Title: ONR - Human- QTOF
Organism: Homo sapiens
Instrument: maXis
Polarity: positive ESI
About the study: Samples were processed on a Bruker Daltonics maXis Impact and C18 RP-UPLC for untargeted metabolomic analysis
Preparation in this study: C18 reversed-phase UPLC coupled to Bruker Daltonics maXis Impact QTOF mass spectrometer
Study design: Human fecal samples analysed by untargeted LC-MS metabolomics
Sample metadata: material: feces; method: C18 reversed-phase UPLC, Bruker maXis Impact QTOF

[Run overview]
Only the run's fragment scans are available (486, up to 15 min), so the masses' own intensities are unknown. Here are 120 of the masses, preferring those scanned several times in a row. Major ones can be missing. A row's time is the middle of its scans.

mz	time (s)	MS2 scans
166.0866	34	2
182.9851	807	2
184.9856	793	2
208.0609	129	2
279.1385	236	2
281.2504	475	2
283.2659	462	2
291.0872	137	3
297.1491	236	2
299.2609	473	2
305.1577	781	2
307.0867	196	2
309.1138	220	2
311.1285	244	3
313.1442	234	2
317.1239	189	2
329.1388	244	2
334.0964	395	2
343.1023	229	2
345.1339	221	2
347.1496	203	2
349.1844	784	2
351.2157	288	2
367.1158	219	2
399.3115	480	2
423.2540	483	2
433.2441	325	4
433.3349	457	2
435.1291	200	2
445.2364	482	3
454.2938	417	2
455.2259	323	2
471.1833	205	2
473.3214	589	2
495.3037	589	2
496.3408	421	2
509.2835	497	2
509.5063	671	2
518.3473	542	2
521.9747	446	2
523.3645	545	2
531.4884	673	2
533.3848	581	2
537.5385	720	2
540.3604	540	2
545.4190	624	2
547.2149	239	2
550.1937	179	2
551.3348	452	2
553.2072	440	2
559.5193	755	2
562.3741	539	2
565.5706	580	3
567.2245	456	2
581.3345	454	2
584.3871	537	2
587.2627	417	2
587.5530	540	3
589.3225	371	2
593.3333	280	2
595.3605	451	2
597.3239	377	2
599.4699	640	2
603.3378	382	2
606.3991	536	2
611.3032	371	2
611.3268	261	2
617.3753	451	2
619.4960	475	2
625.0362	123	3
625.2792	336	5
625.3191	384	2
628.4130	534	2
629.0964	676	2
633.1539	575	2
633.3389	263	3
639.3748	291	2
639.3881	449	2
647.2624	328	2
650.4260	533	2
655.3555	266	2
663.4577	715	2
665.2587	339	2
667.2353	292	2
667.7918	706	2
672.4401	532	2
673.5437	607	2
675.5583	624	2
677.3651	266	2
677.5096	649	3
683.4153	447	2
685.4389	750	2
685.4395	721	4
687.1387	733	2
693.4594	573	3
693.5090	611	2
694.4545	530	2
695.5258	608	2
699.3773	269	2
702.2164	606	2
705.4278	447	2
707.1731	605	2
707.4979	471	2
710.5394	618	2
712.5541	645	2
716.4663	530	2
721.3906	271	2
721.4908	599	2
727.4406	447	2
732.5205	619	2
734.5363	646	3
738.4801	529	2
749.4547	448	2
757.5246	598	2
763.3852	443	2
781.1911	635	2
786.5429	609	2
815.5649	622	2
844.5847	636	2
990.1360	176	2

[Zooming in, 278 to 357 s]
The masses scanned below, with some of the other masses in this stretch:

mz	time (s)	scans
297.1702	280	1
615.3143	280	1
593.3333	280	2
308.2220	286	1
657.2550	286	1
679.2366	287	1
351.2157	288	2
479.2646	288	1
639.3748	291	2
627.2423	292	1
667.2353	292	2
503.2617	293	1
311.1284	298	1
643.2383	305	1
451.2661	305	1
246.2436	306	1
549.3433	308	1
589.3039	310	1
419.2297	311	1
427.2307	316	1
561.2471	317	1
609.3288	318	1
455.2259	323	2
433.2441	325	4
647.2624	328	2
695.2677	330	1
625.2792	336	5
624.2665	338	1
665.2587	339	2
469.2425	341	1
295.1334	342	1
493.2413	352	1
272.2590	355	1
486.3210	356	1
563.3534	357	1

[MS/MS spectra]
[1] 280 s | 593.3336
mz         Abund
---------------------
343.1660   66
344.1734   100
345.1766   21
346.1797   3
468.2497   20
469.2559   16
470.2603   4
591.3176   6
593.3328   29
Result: Likely formula C33H44N4O6 ([M+H]+, ion C33H45N4O6+). Confidence 0.88.
Chance of each structure for C33H44N4O6 [M+H]+: CCC1=C(C)C(=O)NC1CC1=NC(=Cc2[nH]c(CC3NC(=O)C(CC)C3C)c(C)c2CCC(=O)O)C(CCC(=O)O)=C1C (in silico), p=12%; CCC=C(C)C(Cc1[nH]c(C=C2N=C(CC3NC(=O)C(C)=C3CC)C(C)=C2CCC(=O)O)c(CCC(=O)O)c1C)NC=O, p=4%; other, p=84%

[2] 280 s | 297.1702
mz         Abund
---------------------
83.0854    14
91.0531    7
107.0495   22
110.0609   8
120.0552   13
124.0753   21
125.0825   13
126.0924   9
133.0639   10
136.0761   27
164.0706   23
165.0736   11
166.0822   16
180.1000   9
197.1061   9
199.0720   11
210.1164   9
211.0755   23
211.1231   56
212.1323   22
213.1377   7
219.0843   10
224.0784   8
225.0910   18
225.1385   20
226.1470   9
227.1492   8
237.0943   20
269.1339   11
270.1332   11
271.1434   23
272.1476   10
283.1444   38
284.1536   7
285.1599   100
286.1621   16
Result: By mass alone: 136.0761 C8H10NO+, 125.0825 C5H9N4+, 120.0552 C6H6N3+, 107.0495 C7H7O+, 83.0854 C6H11+. Commonly read as 136.0761 (tyrosine immonium), though other structures fit. No formula scored well. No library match.

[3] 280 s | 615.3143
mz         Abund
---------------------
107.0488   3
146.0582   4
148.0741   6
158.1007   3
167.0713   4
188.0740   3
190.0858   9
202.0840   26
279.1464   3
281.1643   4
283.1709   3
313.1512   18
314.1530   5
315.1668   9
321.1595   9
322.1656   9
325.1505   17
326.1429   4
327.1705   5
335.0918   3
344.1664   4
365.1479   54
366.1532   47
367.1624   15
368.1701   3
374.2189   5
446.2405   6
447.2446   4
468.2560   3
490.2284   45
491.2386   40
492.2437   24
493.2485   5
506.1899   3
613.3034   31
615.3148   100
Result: Elutes with scan 1, and together they fit one molecule, C33H44N4O6, as [M+H]+ there and [M+Na]+ here. Fragment formulas: 365.1479 C19H22N2NaO4+, 325.1505 C14H21N4O5+, 315.1668 C13H23N4O5+, 313.1512 C13H21N4O5+, 202.0840 C10H13NNaO2+, 190.0858 C11H12NO2+. Tentatively Urobilinogen, CCC1=C(C)C(Cc2[nH]c(Cc3[nH]c(CC4NC(=O)C(C)=C4CC)c(C)c3CCC(=O)O)c(CCC(=O)O)c2C)NC1=O (C33H44N4O6, [M+Na]+). Confidence 0.61.
Chance of each structure for C33H44N4O6 [M+Na]+: Urobilinogen, CCC1=C(C)C(Cc2[nH]c(Cc3[nH]c(CC4NC(=O)C(C)=C4CC)c(C)c3CCC(=O)O)c(CCC(=O)O)c2C)NC1=O, p=61%; CCC1=C(C)C(Cc2[nH]c(Cc3[nH]c(CC4NC(=O)C(CC)=C4C)c(C)c3CCC(=O)O)c(CCC(=O)O)c2C)NC1=O, p=5%; other, p=34%

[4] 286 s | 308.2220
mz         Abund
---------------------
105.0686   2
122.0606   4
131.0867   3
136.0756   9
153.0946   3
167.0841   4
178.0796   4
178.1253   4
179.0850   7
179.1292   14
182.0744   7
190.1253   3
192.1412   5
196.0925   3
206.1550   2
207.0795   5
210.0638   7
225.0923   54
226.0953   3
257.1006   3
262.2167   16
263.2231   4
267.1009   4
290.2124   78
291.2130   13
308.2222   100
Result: Mass differences fit H2O to 290.2124, CH2O2 to 262.2167. Likely formula C18H29NO3 ([M+H]+, ion C18H30NO3+). This scan alone may not settle the call. Confidence 0.87.
Chance of each structure for C18H29NO3 [M+H]+: 1-hydroxy-12-(5-hydroxy-6-methylpyridin-2-yl)dodecan-6-one, Cc1nc(CCCCCCC(=O)CCCCCO)ccc1O, p=6%; CCCCCc1nc(CCCCCCCC(=O)O)ccc1O (in silico), p=5%; other, p=89%

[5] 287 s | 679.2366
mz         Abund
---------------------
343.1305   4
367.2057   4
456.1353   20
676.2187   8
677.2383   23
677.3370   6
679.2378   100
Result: Tentative composition C34H40NaO13+. Another ion of the same compound would help confirm this.

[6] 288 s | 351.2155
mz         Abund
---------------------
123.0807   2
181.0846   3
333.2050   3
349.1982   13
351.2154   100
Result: Mass differences fit H2O to 333.2050. Tentative composition C18H32NaO5+.

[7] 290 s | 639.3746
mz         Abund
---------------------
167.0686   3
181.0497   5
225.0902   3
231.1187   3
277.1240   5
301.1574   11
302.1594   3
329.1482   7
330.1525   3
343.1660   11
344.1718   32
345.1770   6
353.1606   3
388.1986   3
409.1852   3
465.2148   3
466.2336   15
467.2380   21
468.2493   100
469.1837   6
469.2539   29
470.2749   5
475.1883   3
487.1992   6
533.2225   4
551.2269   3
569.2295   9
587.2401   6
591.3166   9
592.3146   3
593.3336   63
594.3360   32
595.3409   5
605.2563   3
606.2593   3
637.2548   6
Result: Mass differences fit C2H6O to 593.3336. Fragments: 593.3336 C33H45N4O6+, 591.3166 C33H43N4O6+, 468.2493 C26H34N3O5+, 466.2336 C26H32N3O5+, 344.1718 C16H26NO7+, 343.1660 C19H23N2O4+. Likely formula C35H50N4O7 ([M+H]+, ion C35H51N4O7+). Confidence 0.90.

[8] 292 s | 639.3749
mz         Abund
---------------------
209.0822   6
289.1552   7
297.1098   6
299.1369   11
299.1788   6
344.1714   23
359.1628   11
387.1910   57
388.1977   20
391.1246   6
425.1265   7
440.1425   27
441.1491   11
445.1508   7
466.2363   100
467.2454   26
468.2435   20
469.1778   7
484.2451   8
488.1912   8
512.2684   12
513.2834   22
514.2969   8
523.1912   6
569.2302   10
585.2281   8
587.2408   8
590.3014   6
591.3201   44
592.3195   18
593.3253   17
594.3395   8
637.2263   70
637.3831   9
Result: Likely formula C35H50N4O7 ([M+H]+, ion C35H51N4O7+). This scan alone may not settle the call. Confidence 0.86.

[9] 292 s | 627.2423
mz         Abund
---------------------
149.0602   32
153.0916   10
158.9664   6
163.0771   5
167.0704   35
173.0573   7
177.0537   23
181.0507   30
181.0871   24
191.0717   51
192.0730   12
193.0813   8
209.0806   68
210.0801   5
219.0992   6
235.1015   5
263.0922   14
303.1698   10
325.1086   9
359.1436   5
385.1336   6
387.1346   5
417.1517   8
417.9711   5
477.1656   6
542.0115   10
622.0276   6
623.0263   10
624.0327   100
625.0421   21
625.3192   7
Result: Fragment formulas: 263.0922 C14H15O5+, 209.0806 C11H13O4+, 181.0871 C10H13O3+, 181.0507 C9H9O4+, 167.0704 C9H11O3+, 149.0602 C9H9O2+. Tentative composition C31H40NaO12+.

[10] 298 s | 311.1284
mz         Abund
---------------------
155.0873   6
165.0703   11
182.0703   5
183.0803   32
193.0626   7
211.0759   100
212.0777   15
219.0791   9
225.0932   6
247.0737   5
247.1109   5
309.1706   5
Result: Mass differences fit C6H10O4 to 165.0703. Likely formula C19H18O4 ([M+H]+, ion C19H19O4+). Confidence 0.73.
Chance of each structure for C19H18O4 [M+H]+: O=C1CCc2ccc(O)c(c2)-c2cc(ccc2O)CCC(=O)C1 (in silico), p=7%; O=C1C=CC(O)Cc2ccc(O)c(c2)-c2cc(ccc2O)CC1, p=6%; other, p=87%

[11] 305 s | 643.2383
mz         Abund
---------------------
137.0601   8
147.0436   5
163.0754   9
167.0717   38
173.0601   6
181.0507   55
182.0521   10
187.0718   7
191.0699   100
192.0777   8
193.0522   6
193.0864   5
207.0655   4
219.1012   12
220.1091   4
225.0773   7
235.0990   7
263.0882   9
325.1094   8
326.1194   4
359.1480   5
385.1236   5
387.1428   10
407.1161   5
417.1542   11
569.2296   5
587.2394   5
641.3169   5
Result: [M+H]+ of C33H38O13; a weak lead is HDPP-syringaresinol, COc1cc(C(=O)C(CO)Oc2c(OC)cc(C3OCC4C(c5cc(OC)c(O)c(OC)c5)OCC34)cc2OC)cc(OC)c1O or something close to it. The candidate was generated in silico. Confidence 0.90.

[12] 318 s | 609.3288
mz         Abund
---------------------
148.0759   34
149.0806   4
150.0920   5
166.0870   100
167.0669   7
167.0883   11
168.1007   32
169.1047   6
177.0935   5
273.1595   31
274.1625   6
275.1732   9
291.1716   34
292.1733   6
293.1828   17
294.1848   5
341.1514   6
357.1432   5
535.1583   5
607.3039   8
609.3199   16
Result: Likely formula C33H44N4O7 ([M+H]+, ion C33H45N4O7+). Confidence 0.87.
Chance of each structure for C33H44N4O7 [M+H]+: CCC1=C(C)C(Cc2[nH]c(Cc3[nH]c(CC4NC(=O)C(C)=C4CCO)c(C)c3CCC(=O)O)c(CCC(=O)O)c2C)NC1=O, p=10%; other, p=90%

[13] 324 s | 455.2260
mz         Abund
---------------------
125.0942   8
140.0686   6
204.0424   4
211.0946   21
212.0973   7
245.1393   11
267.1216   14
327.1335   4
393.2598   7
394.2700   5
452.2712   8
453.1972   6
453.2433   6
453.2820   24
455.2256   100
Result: Tentative composition C21H36NaO9+.

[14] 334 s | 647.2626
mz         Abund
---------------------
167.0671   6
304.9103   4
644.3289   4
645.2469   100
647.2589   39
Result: Tentative composition C38H40NaO8+.

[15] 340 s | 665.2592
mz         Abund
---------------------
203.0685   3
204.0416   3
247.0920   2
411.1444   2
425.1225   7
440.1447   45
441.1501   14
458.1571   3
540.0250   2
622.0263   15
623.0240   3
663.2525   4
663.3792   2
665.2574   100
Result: Likely formula C34H42O12 ([M+Na]+, ion C34H42NaO12+). Confidence 0.72. Class: Furanoid lignans.
Chance of each structure for C34H42O12 [M+Na]+: COc1cc(C2OCC3C(c4cc(OC)c(OC(C)C(O)c5cc(OC)c(OC)c(OC)c5)c(OC)c4)OCC23)cc(OC)c1O (in silico), p=5%; COc1cc(C(OC)C(C)Oc2c(OC)cc(C3OCC4C(c5cc(OC)c(O)c(OC)c5)OCC34)cc2OC)cc(OC)c1O (in silico), p=5%; other, p=90%

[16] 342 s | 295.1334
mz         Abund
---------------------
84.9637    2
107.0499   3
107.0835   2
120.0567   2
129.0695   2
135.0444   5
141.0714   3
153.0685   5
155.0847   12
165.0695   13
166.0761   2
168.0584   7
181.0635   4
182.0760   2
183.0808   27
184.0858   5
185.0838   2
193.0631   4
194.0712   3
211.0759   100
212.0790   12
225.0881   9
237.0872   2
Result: Ranked ion formulas (unconfirmed): C19H19O3+, score 0.75. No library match.

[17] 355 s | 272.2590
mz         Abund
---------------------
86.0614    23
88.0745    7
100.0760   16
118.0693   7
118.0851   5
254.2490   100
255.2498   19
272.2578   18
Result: Mass differences fit H2O to 254.2490. Tentative composition C16H34NO2+. Another ion of the same compound would help confirm this. Confidence 0.75.

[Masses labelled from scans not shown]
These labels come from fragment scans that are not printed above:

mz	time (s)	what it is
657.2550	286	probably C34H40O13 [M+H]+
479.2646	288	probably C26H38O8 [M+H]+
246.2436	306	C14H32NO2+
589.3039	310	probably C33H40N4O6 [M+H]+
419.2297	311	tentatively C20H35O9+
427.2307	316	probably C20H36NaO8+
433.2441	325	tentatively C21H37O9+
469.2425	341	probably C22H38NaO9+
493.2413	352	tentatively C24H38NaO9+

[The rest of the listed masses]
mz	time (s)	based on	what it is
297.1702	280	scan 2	no label
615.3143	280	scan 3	tentatively Urobilinogen, C33H44N4O6 [M+Na]+
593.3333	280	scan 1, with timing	probably [M+H]+ of the molecule that gives 615.3143 (tentatively Urobilinogen)
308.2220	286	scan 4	probably C18H29NO3 [M+H]+
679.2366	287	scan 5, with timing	probably [M+Na]+ of the molecule that gives 657.2550 (C34H40O13)
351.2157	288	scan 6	tentatively C18H32NaO5+
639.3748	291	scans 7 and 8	probably C35H50N4O7 [M+H]+
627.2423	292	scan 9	tentatively C31H40NaO12+
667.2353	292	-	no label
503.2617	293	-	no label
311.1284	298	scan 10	probably C19H18O4 [M+H]+
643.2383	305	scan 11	tentatively HDPP-syringaresinol or an isomer, C33H38O13 [M+H]+
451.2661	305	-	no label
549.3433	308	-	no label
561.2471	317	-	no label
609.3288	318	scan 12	probably C33H44N4O7 [M+H]+
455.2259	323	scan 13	tentatively C21H36NaO9+
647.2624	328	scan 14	tentatively C38H40NaO8+
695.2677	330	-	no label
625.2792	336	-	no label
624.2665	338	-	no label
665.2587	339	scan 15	probably C34H42O12 [M+Na]+
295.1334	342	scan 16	no label
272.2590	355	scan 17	tentatively C16H34NO2+
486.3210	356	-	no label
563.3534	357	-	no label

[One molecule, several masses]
- At 280 s, 2 masses probably come from one molecule, tentatively Urobilinogen (C33H44N4O6): 615.3143 [M+Na]+ and 593.3333 [M+H]+.
- At 286 s, 2 masses probably come from one molecule, C34H40O13: 657.2550 [M+H]+ and 679.2366 [M+Na]+.